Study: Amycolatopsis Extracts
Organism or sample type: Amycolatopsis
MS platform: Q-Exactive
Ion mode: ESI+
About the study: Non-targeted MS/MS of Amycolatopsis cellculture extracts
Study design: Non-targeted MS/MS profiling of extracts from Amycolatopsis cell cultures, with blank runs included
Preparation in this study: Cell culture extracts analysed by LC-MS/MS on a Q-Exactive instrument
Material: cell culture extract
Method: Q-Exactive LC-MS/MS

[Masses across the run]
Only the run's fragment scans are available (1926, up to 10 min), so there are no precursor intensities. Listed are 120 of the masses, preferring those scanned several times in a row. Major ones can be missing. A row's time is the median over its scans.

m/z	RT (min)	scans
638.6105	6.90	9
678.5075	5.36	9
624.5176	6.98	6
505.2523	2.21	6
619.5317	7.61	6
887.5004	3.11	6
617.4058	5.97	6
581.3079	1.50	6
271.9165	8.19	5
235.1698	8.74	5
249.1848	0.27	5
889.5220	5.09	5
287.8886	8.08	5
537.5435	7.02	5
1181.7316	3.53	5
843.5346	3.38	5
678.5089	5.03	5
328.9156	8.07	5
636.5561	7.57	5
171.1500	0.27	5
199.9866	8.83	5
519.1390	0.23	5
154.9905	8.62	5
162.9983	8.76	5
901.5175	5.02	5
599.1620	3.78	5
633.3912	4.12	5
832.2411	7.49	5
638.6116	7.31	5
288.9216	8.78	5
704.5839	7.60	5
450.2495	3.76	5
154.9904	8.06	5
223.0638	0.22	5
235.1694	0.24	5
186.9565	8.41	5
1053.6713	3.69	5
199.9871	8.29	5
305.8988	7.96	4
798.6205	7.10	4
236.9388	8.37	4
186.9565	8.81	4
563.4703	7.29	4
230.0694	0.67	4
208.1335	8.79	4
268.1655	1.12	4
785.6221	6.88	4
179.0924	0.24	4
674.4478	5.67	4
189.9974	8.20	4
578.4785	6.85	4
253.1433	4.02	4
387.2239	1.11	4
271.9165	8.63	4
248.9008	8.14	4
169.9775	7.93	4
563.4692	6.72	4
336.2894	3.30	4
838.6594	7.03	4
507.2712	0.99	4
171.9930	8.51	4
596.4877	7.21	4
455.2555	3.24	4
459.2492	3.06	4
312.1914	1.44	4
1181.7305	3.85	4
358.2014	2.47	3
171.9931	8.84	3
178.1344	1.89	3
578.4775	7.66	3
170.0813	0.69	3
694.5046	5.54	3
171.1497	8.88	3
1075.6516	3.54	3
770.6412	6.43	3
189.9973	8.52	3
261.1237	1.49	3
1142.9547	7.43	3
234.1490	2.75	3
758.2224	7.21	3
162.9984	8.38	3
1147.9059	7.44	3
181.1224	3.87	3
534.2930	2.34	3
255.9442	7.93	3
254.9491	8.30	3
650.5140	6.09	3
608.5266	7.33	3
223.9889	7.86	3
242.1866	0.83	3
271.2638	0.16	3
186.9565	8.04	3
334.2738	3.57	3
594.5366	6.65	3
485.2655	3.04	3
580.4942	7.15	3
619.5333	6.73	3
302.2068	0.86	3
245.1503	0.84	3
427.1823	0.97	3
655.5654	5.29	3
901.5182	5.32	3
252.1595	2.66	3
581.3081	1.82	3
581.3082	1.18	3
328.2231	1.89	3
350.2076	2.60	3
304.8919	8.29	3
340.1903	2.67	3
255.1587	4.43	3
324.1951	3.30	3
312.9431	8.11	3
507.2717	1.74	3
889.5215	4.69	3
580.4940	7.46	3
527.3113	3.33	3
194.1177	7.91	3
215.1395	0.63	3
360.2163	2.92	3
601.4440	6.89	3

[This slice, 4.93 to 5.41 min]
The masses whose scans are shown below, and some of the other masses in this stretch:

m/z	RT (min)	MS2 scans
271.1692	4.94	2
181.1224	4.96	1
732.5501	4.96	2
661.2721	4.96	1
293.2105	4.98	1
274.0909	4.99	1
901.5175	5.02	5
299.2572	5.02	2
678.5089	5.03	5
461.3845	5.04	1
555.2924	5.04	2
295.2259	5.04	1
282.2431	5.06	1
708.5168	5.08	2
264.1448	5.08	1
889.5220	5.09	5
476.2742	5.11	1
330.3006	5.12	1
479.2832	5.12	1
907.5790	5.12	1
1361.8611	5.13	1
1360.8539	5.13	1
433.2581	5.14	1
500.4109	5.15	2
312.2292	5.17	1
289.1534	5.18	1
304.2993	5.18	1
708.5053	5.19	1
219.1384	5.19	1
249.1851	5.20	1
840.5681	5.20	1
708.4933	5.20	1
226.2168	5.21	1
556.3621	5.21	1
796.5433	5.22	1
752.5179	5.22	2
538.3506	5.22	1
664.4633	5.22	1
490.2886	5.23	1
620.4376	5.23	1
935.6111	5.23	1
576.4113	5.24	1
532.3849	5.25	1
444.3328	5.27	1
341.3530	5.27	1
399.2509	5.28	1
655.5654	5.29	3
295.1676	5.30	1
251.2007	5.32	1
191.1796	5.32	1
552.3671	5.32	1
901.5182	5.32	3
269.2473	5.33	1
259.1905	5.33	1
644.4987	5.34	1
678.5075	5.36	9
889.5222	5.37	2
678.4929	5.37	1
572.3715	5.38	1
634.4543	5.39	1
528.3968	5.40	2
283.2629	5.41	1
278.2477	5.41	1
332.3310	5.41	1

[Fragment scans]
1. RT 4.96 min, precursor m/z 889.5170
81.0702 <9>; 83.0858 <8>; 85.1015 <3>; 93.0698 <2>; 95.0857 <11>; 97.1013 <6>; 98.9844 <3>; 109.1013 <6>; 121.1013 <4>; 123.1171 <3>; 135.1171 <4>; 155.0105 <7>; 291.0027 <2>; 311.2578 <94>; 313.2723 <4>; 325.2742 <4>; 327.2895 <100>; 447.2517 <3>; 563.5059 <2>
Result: Fragments with one fitting formula: 109.1013 C8H13+, 97.1013 C7H13+, 95.0857 C7H11+, 83.0858 C6H11+, 81.0702 C6H9+.

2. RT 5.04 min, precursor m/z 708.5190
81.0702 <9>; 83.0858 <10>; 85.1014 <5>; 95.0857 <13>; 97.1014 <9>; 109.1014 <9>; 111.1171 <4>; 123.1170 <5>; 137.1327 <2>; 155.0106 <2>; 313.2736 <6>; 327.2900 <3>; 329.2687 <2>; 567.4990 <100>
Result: The ion is C37H75NO9P+. Likely class: Glycerophospholipids.
Peak assignments: 81.0702 C6H9+ | 83.0858 C6H11+ | 85.1014 C6H13+ | 95.0857 C7H11+ | 97.1014 C7H13+ | 109.1014 C8H13+ | 123.1170 C9H15+ | 313.2736 C19H37O3+ | 567.4990 C35H67O5+

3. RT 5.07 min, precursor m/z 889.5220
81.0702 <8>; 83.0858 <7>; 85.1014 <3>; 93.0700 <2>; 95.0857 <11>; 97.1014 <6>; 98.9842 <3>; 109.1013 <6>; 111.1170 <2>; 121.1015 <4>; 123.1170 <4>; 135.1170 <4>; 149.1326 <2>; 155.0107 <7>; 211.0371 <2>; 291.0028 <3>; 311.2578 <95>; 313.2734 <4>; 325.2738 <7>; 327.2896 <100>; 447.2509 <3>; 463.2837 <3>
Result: Fragments with one fitting formula: 109.1013 C8H13+, 97.1014 C7H13+, 95.0857 C7H11+, 83.0858 C6H11+, 81.0702 C6H9+.

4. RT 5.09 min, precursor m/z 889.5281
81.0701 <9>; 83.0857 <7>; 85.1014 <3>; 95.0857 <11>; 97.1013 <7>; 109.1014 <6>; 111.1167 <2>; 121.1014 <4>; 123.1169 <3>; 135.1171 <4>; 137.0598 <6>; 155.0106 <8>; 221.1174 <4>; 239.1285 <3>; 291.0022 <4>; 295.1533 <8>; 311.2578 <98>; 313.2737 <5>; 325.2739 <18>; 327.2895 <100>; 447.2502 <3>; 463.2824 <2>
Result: Fragments with one fitting formula: 109.1014 C8H13+, 97.1013 C7H13+, 95.0857 C7H11+, 83.0857 C6H11+, 81.0701 C6H9+.

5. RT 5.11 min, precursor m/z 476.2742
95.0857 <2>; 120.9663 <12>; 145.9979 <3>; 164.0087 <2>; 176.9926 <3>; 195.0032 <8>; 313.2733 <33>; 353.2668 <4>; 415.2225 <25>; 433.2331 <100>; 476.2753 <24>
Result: Lipid LPE 16:0 (C21H44NO7P, [M+Na]+), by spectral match.
Peak assignments: 95.0857 C7H11+ | 145.9979 C2H6NNaO3P+ | 164.0087 C2H8NNaO4P+ | 176.9926 C3H7NaO5P+ | 195.0032 C3H9NaO6P+ | 313.2733 C19H37O3+ | 353.2668 C19H38NaO4+ | 415.2225 C19H37NaO6P+ (C2H7NO lost) | 433.2331 C19H39NaO7P+ (C2H5N lost) | 476.2753 C21H44NNaO7P+ precursor

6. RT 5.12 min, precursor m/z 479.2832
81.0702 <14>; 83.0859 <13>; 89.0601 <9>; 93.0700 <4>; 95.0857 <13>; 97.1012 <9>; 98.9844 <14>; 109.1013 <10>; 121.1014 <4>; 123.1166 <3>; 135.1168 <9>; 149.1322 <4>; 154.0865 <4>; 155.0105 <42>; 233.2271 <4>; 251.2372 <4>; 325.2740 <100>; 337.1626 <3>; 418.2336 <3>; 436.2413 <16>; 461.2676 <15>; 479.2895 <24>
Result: Fragments with one fitting formula: 135.1168 C10H15+, 109.1013 C8H13+, 97.1012 C7H13+, 95.0857 C7H11+, 89.0601 C4H9O2+, 83.0859 C6H11+, 81.0702 C6H9+.

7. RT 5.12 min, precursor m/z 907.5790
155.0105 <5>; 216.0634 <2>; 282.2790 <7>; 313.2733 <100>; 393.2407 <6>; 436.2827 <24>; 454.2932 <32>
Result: Elutes with scan 5, and together they fit one molecule, C21H44NO7P, as [M+Na]+ there and [2M+H]+ here. That would make the ion C42H89N2O14P2+.
Peak assignments: 155.0105 C3H8O5P+ | 282.2790 C18H36NO+ | 313.2733 C19H37O3+ | 454.2932 C21H45NO7P+

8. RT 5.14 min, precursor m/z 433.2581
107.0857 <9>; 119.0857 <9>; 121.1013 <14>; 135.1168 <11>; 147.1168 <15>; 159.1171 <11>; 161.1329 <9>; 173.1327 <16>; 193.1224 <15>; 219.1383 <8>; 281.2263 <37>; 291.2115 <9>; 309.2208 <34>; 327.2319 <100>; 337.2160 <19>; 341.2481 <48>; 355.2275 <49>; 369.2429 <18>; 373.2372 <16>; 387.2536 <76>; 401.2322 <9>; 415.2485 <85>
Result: The ion is C25H37O6+.
Peak assignments: 107.0857 C8H11+ | 119.0857 C9H11+ | 121.1013 C9H13+ | 135.1168 C10H15+ | 147.1168 C11H15+ | 159.1171 C12H15+ | 161.1329 C12H17+ | 173.1327 C13H17+ | 193.1224 C12H17O2+ | 219.1383 C14H19O2+ | 281.2263 C21H29+ | 291.2115 C22H27+ | 309.2208 C22H29O+ | 327.2319 C22H31O2+ | 337.2160 C23H29O2+ | 341.2481 C23H33O2+ (C2H4O4 lost) | 355.2275 C23H31O3+ (C2H6O3 lost) | 369.2429 C24H33O3+ (CH2O2 + H2O lost) | 373.2372 C23H33O4+ (C2H4O2 lost) | 387.2536 C24H35O4+ (CH2O2 lost) | 401.2322 C24H33O5+ (CH4O lost) | 415.2485 C25H35O5+ (H2O lost)

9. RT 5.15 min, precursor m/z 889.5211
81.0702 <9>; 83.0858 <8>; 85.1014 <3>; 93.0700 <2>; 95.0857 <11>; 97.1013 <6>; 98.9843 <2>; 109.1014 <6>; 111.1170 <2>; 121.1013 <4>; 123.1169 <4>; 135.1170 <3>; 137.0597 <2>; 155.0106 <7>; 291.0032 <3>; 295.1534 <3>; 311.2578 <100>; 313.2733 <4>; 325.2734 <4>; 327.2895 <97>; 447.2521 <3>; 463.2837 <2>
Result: Fragments with one fitting formula: 109.1014 C8H13+, 97.1013 C7H13+, 95.0857 C7H11+, 83.0858 C6H11+, 81.0702 C6H9+.

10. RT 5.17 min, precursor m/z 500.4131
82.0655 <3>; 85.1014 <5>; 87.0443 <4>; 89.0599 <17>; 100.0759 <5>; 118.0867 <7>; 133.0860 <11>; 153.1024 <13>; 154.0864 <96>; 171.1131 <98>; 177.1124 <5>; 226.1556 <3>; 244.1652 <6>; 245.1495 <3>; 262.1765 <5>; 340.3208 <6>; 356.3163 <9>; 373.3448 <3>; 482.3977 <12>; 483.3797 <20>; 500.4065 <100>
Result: Fragments with one fitting formula: 118.0867 C5H12NO2+, 89.0599 C4H9O2+.

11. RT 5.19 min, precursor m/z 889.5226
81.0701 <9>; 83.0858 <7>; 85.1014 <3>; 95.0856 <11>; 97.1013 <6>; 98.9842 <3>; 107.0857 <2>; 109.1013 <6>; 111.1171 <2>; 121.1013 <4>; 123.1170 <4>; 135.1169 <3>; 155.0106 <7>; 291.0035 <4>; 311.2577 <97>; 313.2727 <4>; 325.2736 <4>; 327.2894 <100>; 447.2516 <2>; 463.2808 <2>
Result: Fragments with one fitting formula: 109.1013 C8H13+, 97.1013 C7H13+, 95.0856 C7H11+, 83.0858 C6H11+, 81.0701 C6H9+.

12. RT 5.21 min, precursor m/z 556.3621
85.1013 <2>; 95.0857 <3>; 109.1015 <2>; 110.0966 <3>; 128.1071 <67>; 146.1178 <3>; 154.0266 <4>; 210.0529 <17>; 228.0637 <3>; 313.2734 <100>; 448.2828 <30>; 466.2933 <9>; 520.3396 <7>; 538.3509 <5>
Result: Ion formula probably C26H55NO9P+. This ion alone may not settle the call.
Peak assignments: 128.1071 C7H14NO+ | 210.0529 C6H13NO5P+ | 313.2734 C19H37O3+ | 466.2933 C22H45NO7P+ (C4H10O2 lost) | 520.3396 C26H51NO7P+ (2 H2O lost) | 538.3509 C26H53NO8P+ (H2O lost)

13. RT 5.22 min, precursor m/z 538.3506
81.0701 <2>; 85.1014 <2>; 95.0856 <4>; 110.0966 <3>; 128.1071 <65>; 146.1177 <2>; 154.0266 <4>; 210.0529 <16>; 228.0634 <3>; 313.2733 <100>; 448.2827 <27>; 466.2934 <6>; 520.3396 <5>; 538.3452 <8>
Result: Ion C26H53NO8P+, likely [M+H]+ of C26H52NO8P; structure open. Likely class: Glycerophospholipids.
Peak assignments: 128.1071 C7H14NO+ | 210.0529 C6H13NO5P+ | 313.2733 C19H37O3+ | 448.2827 C22H43NO6P+ (C4H10O2 lost) | 466.2934 C22H45NO7P+ (C4H8O lost) | 520.3396 C26H51NO7P+ (H2O lost) | 538.3452 C26H53NO8P+ precursor

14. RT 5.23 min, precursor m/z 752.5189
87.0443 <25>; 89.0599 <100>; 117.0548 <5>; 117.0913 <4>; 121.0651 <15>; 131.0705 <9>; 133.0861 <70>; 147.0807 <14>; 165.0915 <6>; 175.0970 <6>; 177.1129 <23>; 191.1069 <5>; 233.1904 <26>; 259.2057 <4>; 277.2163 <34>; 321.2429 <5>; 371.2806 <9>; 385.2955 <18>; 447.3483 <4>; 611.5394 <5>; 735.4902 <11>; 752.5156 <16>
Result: Tentatively CC(C)(C)CC(C)(C)c1ccc(OCCOCCOCCOCCOCCOCCOCCOCCOCCOCCOCCOCCO)cc1 (C38H70O13, [M+NH4]+). Likely class: Benzene and substituted derivatives.
Peak assignments: 87.0443 C4H7O2+ | 89.0599 C4H9O2+ | 117.0548 C5H9O3+ | 117.0913 C6H13O2+ | 121.0651 C8H9O+ | 131.0705 C6H11O3+ | 133.0861 C6H13O3+ | 147.0807 C10H11O+ | 165.0915 C10H13O2+ | 175.0970 C8H15O4+ | 177.1129 C8H17O4+ | 191.1069 C12H15O2+ | 233.1904 C16H25O+ | 259.2057 C18H27O+ | 277.2163 C18H29O2+ | 321.2429 C20H33O3+ | 371.2806 C21H39O5+ | 385.2955 C22H41O5+ | 735.4902 C38H71O13+ (NH3 lost) | 752.5156 C38H74NO13+ precursor
Chance of each structure for C38H70O13 [M+NH4]+: CC(C)(C)CC(C)(C)c1ccc(OCCOCCOCCOCCOCCOCCOCCOCCOCCOCCOCCOCCO)cc1: 0.58 | CCCCCCCCc1ccc(OCCOCCOCCOCCOCCOCCOCCOCCOCCOCCOCCOCCO)cc1: 0.08 | not listed: 0.34

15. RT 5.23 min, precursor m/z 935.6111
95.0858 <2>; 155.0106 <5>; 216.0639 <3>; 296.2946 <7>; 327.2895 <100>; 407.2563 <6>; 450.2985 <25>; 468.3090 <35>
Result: The ion is C44H93N2O14P2+. Likely class: Glycerophospholipids.
Peak assignments: 155.0106 C3H8O5P+ | 296.2946 C19H38NO+ | 327.2895 C20H39O3+

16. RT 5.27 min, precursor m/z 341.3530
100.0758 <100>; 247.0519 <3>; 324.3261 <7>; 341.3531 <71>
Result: Ion C21H45N2O+, likely [M+H]+ of C21H44N2O; structure open. Likely class: Carboxylic acids and derivatives.
Peak assignments: 100.0758 C5H10NO+ | 324.3261 C21H42NO+ (NH3 lost) | 341.3531 C21H45N2O+ precursor
Chance of each structure for C21H44N2O [M+H]+: CCCCCCCCCCCCCCCCNCCCNC(C)=O (in silico): 0.21 | not listed: 0.79

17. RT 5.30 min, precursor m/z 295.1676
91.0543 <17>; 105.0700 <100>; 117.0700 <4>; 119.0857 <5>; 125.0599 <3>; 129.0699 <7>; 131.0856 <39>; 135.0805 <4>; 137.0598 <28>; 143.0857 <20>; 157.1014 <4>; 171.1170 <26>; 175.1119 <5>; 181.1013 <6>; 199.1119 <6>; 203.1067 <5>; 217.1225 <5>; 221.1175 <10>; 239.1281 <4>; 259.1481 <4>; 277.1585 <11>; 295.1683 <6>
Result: Ion C20H23O2+, likely [M+H]+ of C20H22O2; structure open.
Peak assignments: 91.0543 C7H7+ | 105.0700 C8H9+ | 117.0700 C9H9+ | 119.0857 C9H11+ | 129.0699 C10H9+ | 131.0856 C10H11+ | 137.0598 C8H9O2+ | 143.0857 C11H11+ | 157.1014 C12H13+ | 171.1170 C13H15+ | 175.1119 C12H15O+ | 181.1013 C14H13+ | 199.1119 C14H15O+ (C6H8O lost) | 203.1067 C13H15O2+ (C7H8 lost) | 217.1225 C14H17O2+ (C6H6 lost) | 277.1585 C20H21O+ (H2O lost) | 295.1683 C20H23O2+ precursor

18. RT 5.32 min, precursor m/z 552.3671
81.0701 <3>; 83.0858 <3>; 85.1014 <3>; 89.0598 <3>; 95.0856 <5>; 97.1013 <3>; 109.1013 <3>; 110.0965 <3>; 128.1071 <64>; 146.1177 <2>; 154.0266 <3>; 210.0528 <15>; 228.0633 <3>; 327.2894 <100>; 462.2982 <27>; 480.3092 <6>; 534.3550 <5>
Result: Tentatively CCCCCCCCCCCCCCCCC(=O)OCC(O)COP(=O)(O)OCCNC(=O)CCCC or a related isomer (C27H54NO8P, [M+H]+). Likely class: Glycerophospholipids.
Peak assignments: 95.0856 C7H11+ | 128.1071 C7H14NO+ | 210.0528 C6H13NO5P+ | 327.2894 C20H39O3+ | 462.2982 C23H45NO6P+ (C4H10O2 lost) | 480.3092 C23H47NO7P+ (C4H8O lost) | 534.3550 C27H53NO7P+ (H2O lost)

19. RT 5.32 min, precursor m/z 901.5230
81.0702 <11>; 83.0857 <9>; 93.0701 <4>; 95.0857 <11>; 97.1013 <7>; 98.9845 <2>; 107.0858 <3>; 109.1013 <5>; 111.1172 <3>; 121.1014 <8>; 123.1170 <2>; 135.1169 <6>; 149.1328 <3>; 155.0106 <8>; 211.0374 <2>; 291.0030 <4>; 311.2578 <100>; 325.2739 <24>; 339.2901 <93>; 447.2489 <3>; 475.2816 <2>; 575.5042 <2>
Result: Ion formula probably C43H83O15P2+. Likely class: Glycerophospholipids.
Peak assignments: 81.0702 C6H9+ | 83.0857 C6H11+ | 93.0701 C7H9+ | 95.0857 C7H11+ | 97.1013 C7H13+ | 109.1013 C8H13+ | 121.1014 C9H13+ | 135.1169 C10H15+ | 155.0106 C3H8O5P+ | 311.2578 C19H35O3+ | 325.2739 C20H37O3+ | 339.2901 C21H39O3+

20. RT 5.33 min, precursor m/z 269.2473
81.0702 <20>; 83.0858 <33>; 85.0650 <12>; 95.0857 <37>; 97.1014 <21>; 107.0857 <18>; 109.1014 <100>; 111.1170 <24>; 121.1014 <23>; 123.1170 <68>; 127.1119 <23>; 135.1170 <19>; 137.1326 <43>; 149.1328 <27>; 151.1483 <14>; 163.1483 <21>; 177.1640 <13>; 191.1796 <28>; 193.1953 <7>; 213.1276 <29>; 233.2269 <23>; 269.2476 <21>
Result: Ion C17H33O2+, likely [M+H]+ of C17H32O2; structure open.
Peak assignments: 81.0702 C6H9+ | 83.0858 C6H11+ | 85.0650 C5H9O+ | 95.0857 C7H11+ | 97.1014 C7H13+ | 107.0857 C8H11+ | 109.1014 C8H13+ | 111.1170 C8H15+ | 121.1014 C9H13+ | 123.1170 C9H15+ | 127.1119 C8H15O+ | 135.1170 C10H15+ | 137.1326 C10H17+ | 151.1483 C11H19+ | 191.1796 C14H23+ | 193.1953 C14H25+ (C3H8O2 lost) | 233.2269 C17H29+ (2 H2O lost) | 269.2476 C17H33O2+ precursor

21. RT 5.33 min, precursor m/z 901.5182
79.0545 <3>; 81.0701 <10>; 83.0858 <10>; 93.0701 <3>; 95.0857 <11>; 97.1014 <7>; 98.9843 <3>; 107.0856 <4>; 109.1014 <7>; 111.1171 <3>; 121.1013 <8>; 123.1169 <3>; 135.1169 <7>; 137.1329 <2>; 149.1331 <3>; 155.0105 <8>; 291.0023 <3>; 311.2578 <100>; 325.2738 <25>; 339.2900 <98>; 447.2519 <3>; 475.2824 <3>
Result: Ion formula probably C43H83O15P2+. Likely class: Glycerophospholipids.
Peak assignments: 81.0701 C6H9+ | 83.0858 C6H11+ | 95.0857 C7H11+ | 97.1014 C7H13+ | 107.0856 C8H11+ | 109.1014 C8H13+ | 121.1013 C9H13+ | 135.1169 C10H15+ | 155.0105 C3H8O5P+ | 311.2578 C19H35O3+ | 325.2738 C20H37O3+ | 339.2900 C21H39O3+

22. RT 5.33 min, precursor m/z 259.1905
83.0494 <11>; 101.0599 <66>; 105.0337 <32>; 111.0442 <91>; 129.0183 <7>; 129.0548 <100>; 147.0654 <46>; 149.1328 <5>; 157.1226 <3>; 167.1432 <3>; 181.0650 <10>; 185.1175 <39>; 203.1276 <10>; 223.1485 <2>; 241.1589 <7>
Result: Level 2: dibutyladipate | C14H26O4 | [M+H]+ | O(CCCC)C(=O)CCCCC(=O)OCCCC.
Peak assignments: 83.0494 C5H7O+ | 101.0599 C5H9O2+ | 105.0337 C7H5O+ | 111.0442 C6H7O2+ | 129.0548 C6H9O3+ | 147.0654 C6H11O4+ | 157.1226 C9H17O2+ | 185.1175 C10H17O3+ (C4H10O lost) | 203.1276 C10H19O4+ (C4H8 lost)

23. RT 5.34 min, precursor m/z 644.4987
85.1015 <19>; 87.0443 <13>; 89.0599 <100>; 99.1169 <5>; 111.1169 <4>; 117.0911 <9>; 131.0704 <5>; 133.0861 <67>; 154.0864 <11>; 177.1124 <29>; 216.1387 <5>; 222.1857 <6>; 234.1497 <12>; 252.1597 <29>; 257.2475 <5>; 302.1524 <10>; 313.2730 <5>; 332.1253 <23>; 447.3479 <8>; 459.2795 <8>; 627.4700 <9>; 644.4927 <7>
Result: The ion is C32H70NO11+. Likely class: Organooxygen compounds.
Peak assignments: 85.1015 C6H13+ | 87.0443 C4H7O2+ | 89.0599 C4H9O2+ | 99.1169 C7H15+ | 111.1169 C8H15+ | 117.0911 C6H13O2+ | 131.0704 C6H11O3+ | 133.0861 C6H13O3+ | 154.0864 C8H12NO2+ | 177.1124 C8H17O4+ | 216.1387 C14H18NO+ | 222.1857 C14H24NO+ | 234.1497 C14H20NO2+ | 252.1597 C14H22NO3+ | 257.2475 C16H33O2+ | 313.2730 C19H37O3+ | 459.2795 C20H43O11+ | 627.4700 C32H67O11+ (NH3 lost) | 644.4927 C32H70NO11+ precursor

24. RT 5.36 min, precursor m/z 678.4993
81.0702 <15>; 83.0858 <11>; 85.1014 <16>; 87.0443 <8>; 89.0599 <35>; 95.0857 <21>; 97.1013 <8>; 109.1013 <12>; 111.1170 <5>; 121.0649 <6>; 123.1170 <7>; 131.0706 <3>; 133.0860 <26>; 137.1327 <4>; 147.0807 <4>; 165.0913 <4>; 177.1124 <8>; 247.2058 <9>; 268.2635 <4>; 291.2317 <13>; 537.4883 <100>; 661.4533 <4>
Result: Formula candidates: C36H72NO8S+ 0.56. Assuming C36H72NO8S+: assigned product ions: 537.4883 C34H65O4+, 291.2317 C19H31O2+, 268.2635 C17H34NO+, 247.2058 C17H27O+, 137.1327 C10H17+, 123.1170 C9H15+, 121.0649 C8H9O+, 111.1170 C8H15+, 109.1013 C8H13+, 97.1013 C7H13+, 95.0857 C7H11+, 87.0443 C4H7O2+, 85.1014 C6H13+, 83.0858 C6H11+, 81.0702 C6H9+.

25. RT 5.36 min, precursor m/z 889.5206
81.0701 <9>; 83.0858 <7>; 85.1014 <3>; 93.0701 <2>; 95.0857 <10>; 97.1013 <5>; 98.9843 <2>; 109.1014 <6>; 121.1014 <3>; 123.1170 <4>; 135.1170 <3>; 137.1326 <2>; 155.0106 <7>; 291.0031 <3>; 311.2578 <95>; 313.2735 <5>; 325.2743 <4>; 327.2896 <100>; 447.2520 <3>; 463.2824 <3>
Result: Fragments with one fitting formula: 109.1014 C8H13+, 97.1013 C7H13+, 95.0857 C7H11+, 83.0858 C6H11+, 81.0701 C6H9+.

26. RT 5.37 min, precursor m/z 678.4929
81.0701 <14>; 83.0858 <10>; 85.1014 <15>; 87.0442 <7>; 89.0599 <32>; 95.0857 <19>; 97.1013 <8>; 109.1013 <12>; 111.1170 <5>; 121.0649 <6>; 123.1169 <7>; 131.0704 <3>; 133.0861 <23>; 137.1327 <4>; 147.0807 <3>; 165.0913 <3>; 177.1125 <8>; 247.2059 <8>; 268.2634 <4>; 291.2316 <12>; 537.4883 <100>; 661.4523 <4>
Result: Fragments with one fitting formula: 123.1169 C9H15+, 109.1013 C8H13+, 97.1013 C7H13+, 95.0857 C7H11+, 89.0599 C4H9O2+, 87.0442 C4H7O2+, 85.1014 C6H13+, 83.0858 C6H11+, 81.0701 C6H9+. Formula candidates: C39H68NO8+ 0.49.

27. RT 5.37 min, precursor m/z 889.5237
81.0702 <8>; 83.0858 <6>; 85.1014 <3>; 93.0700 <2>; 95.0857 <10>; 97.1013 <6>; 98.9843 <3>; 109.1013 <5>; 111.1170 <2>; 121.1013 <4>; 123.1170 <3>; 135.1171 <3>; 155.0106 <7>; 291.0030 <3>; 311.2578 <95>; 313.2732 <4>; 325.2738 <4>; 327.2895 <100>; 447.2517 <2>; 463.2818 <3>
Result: Fragments with one fitting formula: 109.1013 C8H13+, 97.1013 C7H13+, 95.0857 C7H11+, 83.0858 C6H11+, 81.0702 C6H9+.

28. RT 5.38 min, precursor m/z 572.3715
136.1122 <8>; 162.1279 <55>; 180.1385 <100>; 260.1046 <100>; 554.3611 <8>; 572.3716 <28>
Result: Ion formula probably C30H55NO7P+.
Peak assignments: 136.1122 C9H14N+ | 162.1279 C11H16N+ | 180.1385 C11H18NO+ | 260.1046 C11H19NO4P+ | 554.3611 C30H53NO6P+ (H2O lost) | 572.3716 C30H55NO7P+ precursor

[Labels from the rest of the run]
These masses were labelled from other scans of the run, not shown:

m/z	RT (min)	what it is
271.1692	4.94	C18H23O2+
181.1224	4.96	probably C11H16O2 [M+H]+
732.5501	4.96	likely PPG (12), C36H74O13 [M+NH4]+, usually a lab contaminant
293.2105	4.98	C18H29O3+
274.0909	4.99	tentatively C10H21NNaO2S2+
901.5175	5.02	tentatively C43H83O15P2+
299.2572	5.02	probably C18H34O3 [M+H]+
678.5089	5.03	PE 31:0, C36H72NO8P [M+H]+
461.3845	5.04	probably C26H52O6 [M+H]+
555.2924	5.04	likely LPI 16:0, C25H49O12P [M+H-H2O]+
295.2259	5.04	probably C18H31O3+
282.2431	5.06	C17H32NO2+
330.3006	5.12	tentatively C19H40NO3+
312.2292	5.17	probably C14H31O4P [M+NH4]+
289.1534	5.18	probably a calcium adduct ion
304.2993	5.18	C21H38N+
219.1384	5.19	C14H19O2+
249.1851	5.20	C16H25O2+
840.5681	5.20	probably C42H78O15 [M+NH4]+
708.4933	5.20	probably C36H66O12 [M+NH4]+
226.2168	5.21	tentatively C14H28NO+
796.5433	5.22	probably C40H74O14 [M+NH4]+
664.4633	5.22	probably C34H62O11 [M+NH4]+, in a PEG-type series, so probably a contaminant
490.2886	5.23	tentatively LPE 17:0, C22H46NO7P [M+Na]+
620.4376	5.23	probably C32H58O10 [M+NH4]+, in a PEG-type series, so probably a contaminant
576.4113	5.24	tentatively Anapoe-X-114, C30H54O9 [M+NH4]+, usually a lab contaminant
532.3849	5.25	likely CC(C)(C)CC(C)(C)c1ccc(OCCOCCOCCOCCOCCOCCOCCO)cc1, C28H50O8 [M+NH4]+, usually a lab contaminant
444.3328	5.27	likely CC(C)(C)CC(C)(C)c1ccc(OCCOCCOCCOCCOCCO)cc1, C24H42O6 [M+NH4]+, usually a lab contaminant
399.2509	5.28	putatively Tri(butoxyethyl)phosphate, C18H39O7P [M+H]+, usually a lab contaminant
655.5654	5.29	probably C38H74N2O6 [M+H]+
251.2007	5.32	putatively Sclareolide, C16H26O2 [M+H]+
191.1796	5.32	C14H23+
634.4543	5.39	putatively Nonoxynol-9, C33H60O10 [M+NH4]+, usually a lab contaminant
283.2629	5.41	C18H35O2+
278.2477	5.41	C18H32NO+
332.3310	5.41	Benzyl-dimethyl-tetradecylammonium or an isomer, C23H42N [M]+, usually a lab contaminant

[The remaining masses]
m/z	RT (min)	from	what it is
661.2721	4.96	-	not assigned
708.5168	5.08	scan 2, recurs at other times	C37H75NO9P+ (perhaps background, or a peak's tail)
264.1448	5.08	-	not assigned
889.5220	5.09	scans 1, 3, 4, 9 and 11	not assigned
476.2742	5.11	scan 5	putatively LPE 16:0, C21H44NO7P [M+Na]+
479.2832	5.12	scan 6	not assigned
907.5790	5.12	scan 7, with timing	probably [2M+H]+ of the molecule that gives 476.2742 (putatively LPE 16:0)
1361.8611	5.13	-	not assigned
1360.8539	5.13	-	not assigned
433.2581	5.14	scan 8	C25H37O6+
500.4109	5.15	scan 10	not assigned
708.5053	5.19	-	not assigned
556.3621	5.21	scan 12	tentatively C26H55NO9P+
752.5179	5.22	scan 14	tentatively CC(C)(C)CC(C)(C)c1ccc(OCCOCCOCCOCCOCCOCCOCCOCCOCCOCCOCCOCCO)cc1, C38H70O13 [M+NH4]+, usually a lab contaminant
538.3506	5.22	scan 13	probably C26H52NO8P [M+H]+
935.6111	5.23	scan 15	C44H93N2O14P2+
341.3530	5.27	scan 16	probably C21H44N2O [M+H]+
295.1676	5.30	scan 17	probably C20H22O2 [M+H]+
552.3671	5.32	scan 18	tentatively CCCCCCCCCCCCCCCCC(=O)OCC(O)COP(=O)(O)OCCNC(=O)CCCC or an isomer, C27H54NO8P [M+H]+
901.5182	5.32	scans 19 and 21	tentatively C43H83O15P2+
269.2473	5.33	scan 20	probably C17H32O2 [M+H]+
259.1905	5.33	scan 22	putatively dibutyladipate, C14H26O4 [M+H]+, usually a lab contaminant
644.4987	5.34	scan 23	C32H70NO11+
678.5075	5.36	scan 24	not assigned
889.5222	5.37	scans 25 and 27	not assigned
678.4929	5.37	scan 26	not assigned
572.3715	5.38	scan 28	tentatively C30H55NO7P+
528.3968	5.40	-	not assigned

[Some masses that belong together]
- At 5.11 min, 2 masses probably come from one molecule, putatively LPE 16:0 (C21H44NO7P): 476.2742 [M+Na]+ and 907.5790 [2M+H]+.